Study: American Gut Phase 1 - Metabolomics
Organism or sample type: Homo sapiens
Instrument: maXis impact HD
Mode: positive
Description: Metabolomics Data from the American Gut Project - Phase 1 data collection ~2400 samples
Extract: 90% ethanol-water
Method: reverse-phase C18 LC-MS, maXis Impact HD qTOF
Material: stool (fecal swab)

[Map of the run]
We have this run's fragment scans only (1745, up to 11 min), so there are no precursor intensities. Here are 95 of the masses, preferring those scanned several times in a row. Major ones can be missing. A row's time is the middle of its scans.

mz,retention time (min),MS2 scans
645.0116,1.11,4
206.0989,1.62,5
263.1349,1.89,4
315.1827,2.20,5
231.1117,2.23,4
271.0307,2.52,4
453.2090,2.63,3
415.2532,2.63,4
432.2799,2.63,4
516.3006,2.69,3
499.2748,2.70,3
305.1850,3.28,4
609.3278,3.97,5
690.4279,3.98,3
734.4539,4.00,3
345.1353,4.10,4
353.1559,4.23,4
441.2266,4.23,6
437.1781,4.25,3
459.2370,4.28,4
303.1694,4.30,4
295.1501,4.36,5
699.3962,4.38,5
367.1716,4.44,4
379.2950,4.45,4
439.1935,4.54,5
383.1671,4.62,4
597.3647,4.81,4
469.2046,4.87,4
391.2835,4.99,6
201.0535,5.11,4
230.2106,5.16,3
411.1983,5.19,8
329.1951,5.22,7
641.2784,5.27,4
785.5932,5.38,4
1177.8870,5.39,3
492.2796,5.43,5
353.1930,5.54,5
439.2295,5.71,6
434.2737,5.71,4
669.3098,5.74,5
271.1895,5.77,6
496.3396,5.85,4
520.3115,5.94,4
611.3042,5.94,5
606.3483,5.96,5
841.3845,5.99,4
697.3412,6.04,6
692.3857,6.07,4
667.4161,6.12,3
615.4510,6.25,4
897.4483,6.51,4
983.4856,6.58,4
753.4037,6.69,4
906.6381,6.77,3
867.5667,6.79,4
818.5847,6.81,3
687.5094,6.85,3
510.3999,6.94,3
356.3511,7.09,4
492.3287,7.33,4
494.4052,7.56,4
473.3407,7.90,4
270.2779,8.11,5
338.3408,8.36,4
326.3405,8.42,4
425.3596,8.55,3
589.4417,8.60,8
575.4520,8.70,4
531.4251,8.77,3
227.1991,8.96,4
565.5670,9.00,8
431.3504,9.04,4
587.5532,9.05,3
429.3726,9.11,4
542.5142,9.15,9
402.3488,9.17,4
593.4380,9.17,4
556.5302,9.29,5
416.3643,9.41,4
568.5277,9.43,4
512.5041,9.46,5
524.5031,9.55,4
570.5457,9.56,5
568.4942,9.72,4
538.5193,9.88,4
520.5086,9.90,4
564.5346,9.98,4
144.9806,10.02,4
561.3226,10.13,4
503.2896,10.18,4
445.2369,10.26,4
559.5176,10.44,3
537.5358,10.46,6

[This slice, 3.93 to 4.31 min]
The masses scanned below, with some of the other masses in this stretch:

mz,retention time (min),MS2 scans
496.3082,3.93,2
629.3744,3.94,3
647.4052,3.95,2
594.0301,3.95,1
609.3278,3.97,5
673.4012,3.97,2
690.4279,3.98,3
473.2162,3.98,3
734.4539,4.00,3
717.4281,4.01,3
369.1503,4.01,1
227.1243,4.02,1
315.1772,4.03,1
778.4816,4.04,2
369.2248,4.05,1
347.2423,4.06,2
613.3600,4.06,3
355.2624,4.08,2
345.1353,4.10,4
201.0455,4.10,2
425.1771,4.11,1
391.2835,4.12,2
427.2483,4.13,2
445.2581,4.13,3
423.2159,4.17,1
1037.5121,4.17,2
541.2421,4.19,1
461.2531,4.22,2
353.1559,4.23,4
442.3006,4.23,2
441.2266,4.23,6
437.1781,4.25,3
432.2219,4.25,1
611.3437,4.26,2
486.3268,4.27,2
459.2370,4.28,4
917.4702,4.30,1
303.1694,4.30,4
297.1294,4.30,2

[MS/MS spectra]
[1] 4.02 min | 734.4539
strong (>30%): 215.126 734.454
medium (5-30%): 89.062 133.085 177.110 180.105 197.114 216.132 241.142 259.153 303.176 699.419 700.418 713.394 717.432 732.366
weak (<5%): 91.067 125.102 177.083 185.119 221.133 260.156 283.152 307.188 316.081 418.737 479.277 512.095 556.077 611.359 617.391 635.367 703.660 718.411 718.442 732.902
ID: Ion C33H68NO16+, likely [M+NH4]+ of C33H64O16; structure open. A better scan would help confirm this. (p = 0.79).
Fragment ions: 734.454 C33H68NO16+ (precursor) | 316.081 C16H14NO6+ | 259.153 C13H23O5+ | 241.142 C13H21O4+ | 215.126 C11H19O4+ | 177.110 C8H17O4+ | 133.085 C6H13O3+

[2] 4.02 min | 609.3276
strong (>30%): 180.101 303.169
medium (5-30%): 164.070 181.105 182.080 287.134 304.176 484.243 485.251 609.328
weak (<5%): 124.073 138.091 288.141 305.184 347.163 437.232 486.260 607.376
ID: Ion C33H45N4O7+, likely [M+H]+ of C33H44N4O7; structure open. (p = 0.84). Class: Tetrapyrroles and derivatives.
Fragment ions: 609.328 C33H45N4O7+ (precursor) | 485.251 C28H37O7+ | 305.184 C17H25N2O3+ | 304.176 C14H26NO6+ | 303.169 C17H23N2O3+ | 287.134 C11H19N4O5+ | 182.080 C9H12NO3+ | 180.101 C10H14NO2+ | 164.070 C9H10NO2+

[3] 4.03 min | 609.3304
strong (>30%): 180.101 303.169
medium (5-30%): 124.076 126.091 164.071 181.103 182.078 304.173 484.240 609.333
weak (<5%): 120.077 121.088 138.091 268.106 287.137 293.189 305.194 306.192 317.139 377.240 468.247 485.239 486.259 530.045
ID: Ion C33H45N4O7+, likely [M+H]+ of C33H44N4O7; structure open. (p = 0.84).
Fragment ions: 609.333 C33H45N4O7+ (precursor) | 484.240 C26H34N3O6+ | 303.169 C17H23N2O3+ | 180.101 C10H14NO2+ | 126.091 C7H12NO+ | 124.076 C7H10NO+

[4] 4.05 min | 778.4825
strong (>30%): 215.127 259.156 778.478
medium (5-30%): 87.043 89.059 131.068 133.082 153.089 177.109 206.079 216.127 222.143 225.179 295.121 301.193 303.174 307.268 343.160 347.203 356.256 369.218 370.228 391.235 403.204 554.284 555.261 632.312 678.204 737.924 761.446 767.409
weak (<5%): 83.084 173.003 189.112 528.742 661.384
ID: Ion formula probably C35H72NO17+. A better scan would help confirm this. (p = 0.87).
Fragment ions: 778.478 C35H72NO17+ (precursor) | 761.446 C35H69O17+ loss of NH3 | 403.204 C30H27O+ | 369.218 C27H29O+ | 356.256 C23H34NO2+ | 347.203 C17H31O7+ | 343.160 C13H27O10+ | 303.174 C22H23O+ | 301.193 C23H25+ | 259.156 C16H21NO2+• | 215.127 C11H19O4+ | 206.079 C11H12NO3+ | 189.112 C9H17O4+ | 153.089 C9H13O2+ | 89.059 C4H9O2+ | 87.043 C4H7O2+ | 83.084 C6H11+

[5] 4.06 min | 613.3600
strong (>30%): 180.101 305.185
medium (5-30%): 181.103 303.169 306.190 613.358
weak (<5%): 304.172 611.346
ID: Ion C33H49N4O7+, likely [M+H]+ of C33H48N4O7; structure open. (p = 0.70). Class: Tetrapyrroles and derivatives.
Fragment ions: 613.358 C33H49N4O7+ (precursor) | 305.185 C17H25N2O3+ | 303.169 C17H23N2O3+ | 180.101 C10H14NO2+

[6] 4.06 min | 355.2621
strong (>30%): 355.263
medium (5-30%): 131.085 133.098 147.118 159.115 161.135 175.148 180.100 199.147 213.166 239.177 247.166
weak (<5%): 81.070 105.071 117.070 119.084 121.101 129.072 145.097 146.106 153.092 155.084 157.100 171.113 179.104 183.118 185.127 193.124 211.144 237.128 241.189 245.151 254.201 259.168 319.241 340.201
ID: Composition C24H35O2+; not identified further.

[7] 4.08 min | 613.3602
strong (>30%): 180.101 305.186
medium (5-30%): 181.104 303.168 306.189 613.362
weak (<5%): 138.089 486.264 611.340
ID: Ion formula probably C33H49N4O7+. (p = 0.70).
Fragment ions: 613.362 C33H49N4O7+ (precursor) | 305.186 C17H25N2O3+ | 303.168 C17H23N2O3+ | 180.101 C10H14NO2+

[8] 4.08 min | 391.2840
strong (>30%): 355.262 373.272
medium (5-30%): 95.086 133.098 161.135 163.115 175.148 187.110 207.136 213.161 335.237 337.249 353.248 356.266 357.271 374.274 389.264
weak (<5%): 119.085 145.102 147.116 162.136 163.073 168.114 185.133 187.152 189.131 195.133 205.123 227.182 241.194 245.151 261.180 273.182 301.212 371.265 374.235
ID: Composition C24H39O4+; not identified further. (p = 0.98). Class: Steroids and steroid derivatives. A better scan would help confirm this.
Fragment ions: 373.272 C24H37O3+ loss of H2O | 355.262 C24H35O2+ loss of 2 H2O | 337.249 C24H33O+ loss of 3 H2O | 207.136 C13H19O2+ | 187.110 C13H15O+ | 175.148 C13H19+ | 119.085 C9H11+ | 95.086 C7H11+
Chance of each structure for C24H38O4 [M+H]+: 6% 7alpha-hydroxy-3-oxo-5beta-cholan-24-oate, CC(CCC(=O)O)C1CCC2C3C(O)CC4CC(=O)CCC4(C)C3CCC12C | 4% 3beta-Hydroxy-11-oxo-5beta-cholan-24-oic Acid, CC(CCC(=O)O)C1CCC2C3CCC4CC(O)CCC4(C)C3C(=O)CC12C | 3% 3a,7k-chenodeoxy-cholic-acid, CC(CCC(=O)O)C1CCC2C3C(=O)CC4CC(O)CCC4(C)C3CCC12C | 87% other

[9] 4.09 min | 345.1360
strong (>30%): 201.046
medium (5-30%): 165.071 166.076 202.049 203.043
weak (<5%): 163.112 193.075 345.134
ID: [M+H]+ of C19H21ClN2O2, probably De(carboxymethoxy) cetirizine acetic acid, O=C(O)CN1CCN(C(c2ccccc2)c2ccc(Cl)cc2)CC1. (p = 0.77). Class: Benzene and substituted derivatives.
Fragment ions: 345.134 C19H22ClN2O2+ (precursor) | 201.046 C13H10Cl+ | 166.076 C13H10+•
Chance of each structure for C19H21ClN2O2 [M+H]+: 77% De(carboxymethoxy) cetirizine acetic acid, O=C(O)CN1CCN(C(c2ccccc2)c2ccc(Cl)cc2)CC1 | 23% other

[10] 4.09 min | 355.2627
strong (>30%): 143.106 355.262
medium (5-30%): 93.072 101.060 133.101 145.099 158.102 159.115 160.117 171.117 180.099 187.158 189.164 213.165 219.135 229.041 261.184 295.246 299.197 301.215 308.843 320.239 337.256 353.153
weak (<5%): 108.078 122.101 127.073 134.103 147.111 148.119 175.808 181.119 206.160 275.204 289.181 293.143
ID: Composition C24H35O2+; not identified further. A better scan would help confirm this.

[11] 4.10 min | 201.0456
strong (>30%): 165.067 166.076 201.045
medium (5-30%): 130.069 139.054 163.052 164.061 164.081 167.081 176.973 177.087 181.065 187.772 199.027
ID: Ion C13H10Cl+, likely [M+H]+ of C13H9Cl; structure open.

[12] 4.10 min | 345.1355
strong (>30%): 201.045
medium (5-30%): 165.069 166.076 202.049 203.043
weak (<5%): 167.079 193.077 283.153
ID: [M+H]+ of C19H21ClN2O2, probably De(carboxymethoxy) cetirizine acetic acid, O=C(O)CN1CCN(C(c2ccccc2)c2ccc(Cl)cc2)CC1. (p = 0.78).
Fragment ions: 201.045 C13H10Cl+ | 166.076 C13H10+• | 165.069 C13H9+
Chance of each structure for C19H21ClN2O2 [M+H]+: 78% De(carboxymethoxy) cetirizine acetic acid, O=C(O)CN1CCN(C(c2ccccc2)c2ccc(Cl)cc2)CC1 | 22% other

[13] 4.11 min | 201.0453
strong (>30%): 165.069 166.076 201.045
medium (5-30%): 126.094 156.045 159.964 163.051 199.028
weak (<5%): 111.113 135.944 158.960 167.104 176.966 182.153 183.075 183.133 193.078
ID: Ion C13H10Cl+, likely [M+H]+ of C13H9Cl; structure open. A better scan would help confirm this. (p = 0.75).
Fragment ions: 201.045 C13H10Cl+ (precursor) | 166.076 C13H10+• | 165.069 C13H9+ loss of HCl
Chance of each structure: 12% 4-Chlorobenzhydrol, OC(c1ccccc1)c1ccc(Cl)cc1 as [M+H-H2O]+ | 7% CC#CC#CC#CC#CC=CCCCl as [M+H]+ (in silico) | 4% (2-chlorophenyl)(phenyl)methanol, OC(c1ccccc1)c1ccccc1Cl as [M+H-H2O]+ | 77% other

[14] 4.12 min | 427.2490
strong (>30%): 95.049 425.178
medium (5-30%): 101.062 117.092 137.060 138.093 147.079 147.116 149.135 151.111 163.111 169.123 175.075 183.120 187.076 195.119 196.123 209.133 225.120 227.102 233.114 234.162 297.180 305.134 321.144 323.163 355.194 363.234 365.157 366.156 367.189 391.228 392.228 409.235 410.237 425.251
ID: Ion formula probably C26H35O5+. A better scan would help confirm this.

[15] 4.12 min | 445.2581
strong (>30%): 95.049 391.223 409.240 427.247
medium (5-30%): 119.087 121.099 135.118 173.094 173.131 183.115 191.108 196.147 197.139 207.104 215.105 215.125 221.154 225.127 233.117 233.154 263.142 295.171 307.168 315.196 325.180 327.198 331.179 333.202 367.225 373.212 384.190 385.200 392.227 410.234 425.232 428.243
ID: Ion formula probably C26H37O6+. (p = 0.69).
Fragment ions: 427.247 C26H35O5+ loss of H2O | 391.223 C26H31O3+ loss of 3 H2O | 385.200 C23H29O5+ loss of C3H8O | 367.225 C24H31O3+ loss of C2H6O3 | 325.180 C21H25O3+ | 315.196 C20H27O3+ | 233.154 C15H21O2+ | 233.117 C14H17O3+ | 225.127 C16H17O+ | 221.154 C14H21O2+ | 215.105 C14H15O2+ | 183.115 C14H15+ | 173.131 C13H17+ | 95.049 C6H7O+

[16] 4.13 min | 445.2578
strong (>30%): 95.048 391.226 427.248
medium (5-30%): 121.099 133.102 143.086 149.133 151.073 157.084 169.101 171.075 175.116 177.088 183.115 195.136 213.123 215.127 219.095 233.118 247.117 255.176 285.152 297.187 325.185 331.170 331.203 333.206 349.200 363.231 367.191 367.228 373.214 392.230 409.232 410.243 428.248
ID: Ion formula probably C26H37O6+. (p = 0.82).
Fragment ions: 427.248 C26H35O5+ loss of H2O | 410.243 C26H34O4+• | 391.226 C26H31O3+ loss of 3 H2O | 373.214 C26H29O2+ | 367.228 C24H31O3+ loss of C2H6O3 | 367.191 C23H27O4+ | 363.231 C25H31O2+ | 349.200 C20H29O5+ loss of C6H8O | 333.206 C20H29O4+ | 331.203 C24H27O+ | 247.117 C11H19O6+ | 233.118 C14H17O3+ | 215.127 C11H19O4+ | 195.136 C12H19O2+ | 169.101 C13H13+ | 157.084 C8H13O3+ | 149.133 C11H17+ | 143.086 C11H11+ | 95.048 C6H7O+

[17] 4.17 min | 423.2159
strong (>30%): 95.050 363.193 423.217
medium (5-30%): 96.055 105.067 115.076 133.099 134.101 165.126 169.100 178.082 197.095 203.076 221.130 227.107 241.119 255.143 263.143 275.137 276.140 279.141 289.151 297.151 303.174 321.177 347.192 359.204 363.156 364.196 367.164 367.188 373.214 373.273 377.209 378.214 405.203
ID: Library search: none. No formula scored well. Precursor loses H2O to 405.203, CH2O2 to 377.209, C2H4O2 to 363.193. By mass alone: 169.100 C13H13+.

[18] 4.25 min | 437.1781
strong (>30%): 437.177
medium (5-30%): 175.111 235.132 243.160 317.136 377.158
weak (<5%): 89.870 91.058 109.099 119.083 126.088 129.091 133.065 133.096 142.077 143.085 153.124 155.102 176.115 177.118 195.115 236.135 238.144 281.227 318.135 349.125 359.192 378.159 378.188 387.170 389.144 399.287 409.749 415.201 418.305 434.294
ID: Ion C20H30NaO9+, likely [M+Na]+ of C20H30O9; structure open. (p = 0.92).
Fragment ions: 437.177 C20H30NaO9+ (precursor) | 377.158 C20H25O7+ | 235.132 C14H19O3+ | 175.111 C12H15O+ | 153.124 C8H18NaO+ | 143.085 C11H11+ | 133.065 C9H9O+ | 129.091 C7H13O2+
Chance of each structure for C20H30O9 [M+Na]+: 11% C=C(CCOC(C)=O)CC1CC(OC(C)=O)C(OC(C)=O)C(CCOC(C)=O)O1 | 9% CC(=O)OC(C)CC(CC(CC1CC2CC(CC(=O)O2)O1)OC(C)=O)OC(C)=O (in silico) | 5% CC(=O)OC(C)CC(CC(CC1CC(OC(C)=O)C=CO1)OC(C)=O)OC(C)=O (in silico) | 4% C=CC(CC(COC(C)=O)OC(C)=O)OC(C=C)CC(COC(C)=O)OC(C)=O | 71% other

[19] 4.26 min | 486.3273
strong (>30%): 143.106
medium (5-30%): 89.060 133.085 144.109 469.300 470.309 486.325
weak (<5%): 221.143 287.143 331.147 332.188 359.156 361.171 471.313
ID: Ion C22H48NO10+, likely [M+NH4]+ of C22H44O10; structure open. (p = 0.95).
Fragment ions: 486.325 C22H48NO10+ (precursor) | 469.300 C22H45O10+ loss of NH3 | 143.106 C8H15O2+ | 133.085 C6H13O3+ | 89.060 C4H9O2+
Chance of each structure for C22H44O10 [M+NH4]+: 45% CCCCCC(=O)OCCOCCOCCOCCOCCOCCOCCOCCO | 55% other

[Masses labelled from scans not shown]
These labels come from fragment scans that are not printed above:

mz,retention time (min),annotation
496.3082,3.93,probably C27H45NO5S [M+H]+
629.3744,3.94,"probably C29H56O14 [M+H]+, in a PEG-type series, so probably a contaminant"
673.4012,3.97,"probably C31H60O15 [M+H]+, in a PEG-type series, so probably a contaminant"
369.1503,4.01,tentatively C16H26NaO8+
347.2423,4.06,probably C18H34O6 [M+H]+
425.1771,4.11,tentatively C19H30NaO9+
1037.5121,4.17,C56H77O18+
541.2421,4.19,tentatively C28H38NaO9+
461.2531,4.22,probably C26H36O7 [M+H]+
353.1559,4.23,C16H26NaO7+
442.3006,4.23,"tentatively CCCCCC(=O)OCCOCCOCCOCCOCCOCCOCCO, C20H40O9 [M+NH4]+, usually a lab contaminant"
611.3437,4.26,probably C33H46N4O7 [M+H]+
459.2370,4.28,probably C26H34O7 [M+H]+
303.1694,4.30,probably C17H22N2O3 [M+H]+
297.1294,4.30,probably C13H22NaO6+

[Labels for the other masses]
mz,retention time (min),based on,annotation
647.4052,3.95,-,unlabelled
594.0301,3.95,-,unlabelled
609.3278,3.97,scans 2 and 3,probably C33H44N4O7 [M+H]+
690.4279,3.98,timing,"probably [M+NH4]+ of the molecule that gives 673.4012 (C31H60O15), in a PEG-type series, so probably a contaminant"
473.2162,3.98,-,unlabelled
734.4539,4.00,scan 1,probably C33H64O16 [M+NH4]+
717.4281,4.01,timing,probably [M+H]+ of the molecule that gives 734.4539 (C33H64O16)
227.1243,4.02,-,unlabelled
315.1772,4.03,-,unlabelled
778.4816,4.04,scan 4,tentatively C35H72NO17+
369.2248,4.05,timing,probably [M+Na]+ of the molecule that gives 347.2423 (C18H34O6)
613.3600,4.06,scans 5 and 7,probably C33H48N4O7 [M+H]+
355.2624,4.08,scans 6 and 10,probably C24H35O2+
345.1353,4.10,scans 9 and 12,"likely De(carboxymethoxy) cetirizine acetic acid, C19H21ClN2O2 [M+H]+"
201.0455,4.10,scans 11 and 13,probably C13H9Cl [M+H]+
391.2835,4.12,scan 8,probably C24H39O4+
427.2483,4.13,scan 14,tentatively C26H35O5+
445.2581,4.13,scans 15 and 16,tentatively C26H37O6+
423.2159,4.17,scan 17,unlabelled
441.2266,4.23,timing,probably [M+H-H2O]+ of the molecule that gives 459.2370 (C26H34O7)
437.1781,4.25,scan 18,probably C20H30O9 [M+Na]+
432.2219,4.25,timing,probably [M+NH4]+ of the molecule that gives 437.1781 (C20H30O9)
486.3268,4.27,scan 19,probably C22H44O10 [M+NH4]+
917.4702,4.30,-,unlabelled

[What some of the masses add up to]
- At 3.97 min, 2 masses probably come from one molecule, C31H60O15, in a PEG-type series, so probably a contaminant: 673.4012 [M+H]+ and 690.4279 [M+NH4]+.
- At 4.00 min, 2 masses probably come from one molecule, C33H64O16: 734.4539 [M+NH4]+ and 717.4281 [M+H]+.
- At 4.06 min, 2 masses probably come from one molecule, C18H34O6: 347.2423 [M+H]+ and 369.2248 [M+Na]+.
- At 4.25 min, 2 masses probably come from one molecule, C20H30O9: 437.1781 [M+Na]+ and 432.2219 [M+NH4]+.
- At 4.28 min, 2 masses probably come from one molecule, C26H34O7: 459.2370 [M+H]+ and 441.2266 [M+H-H2O]+.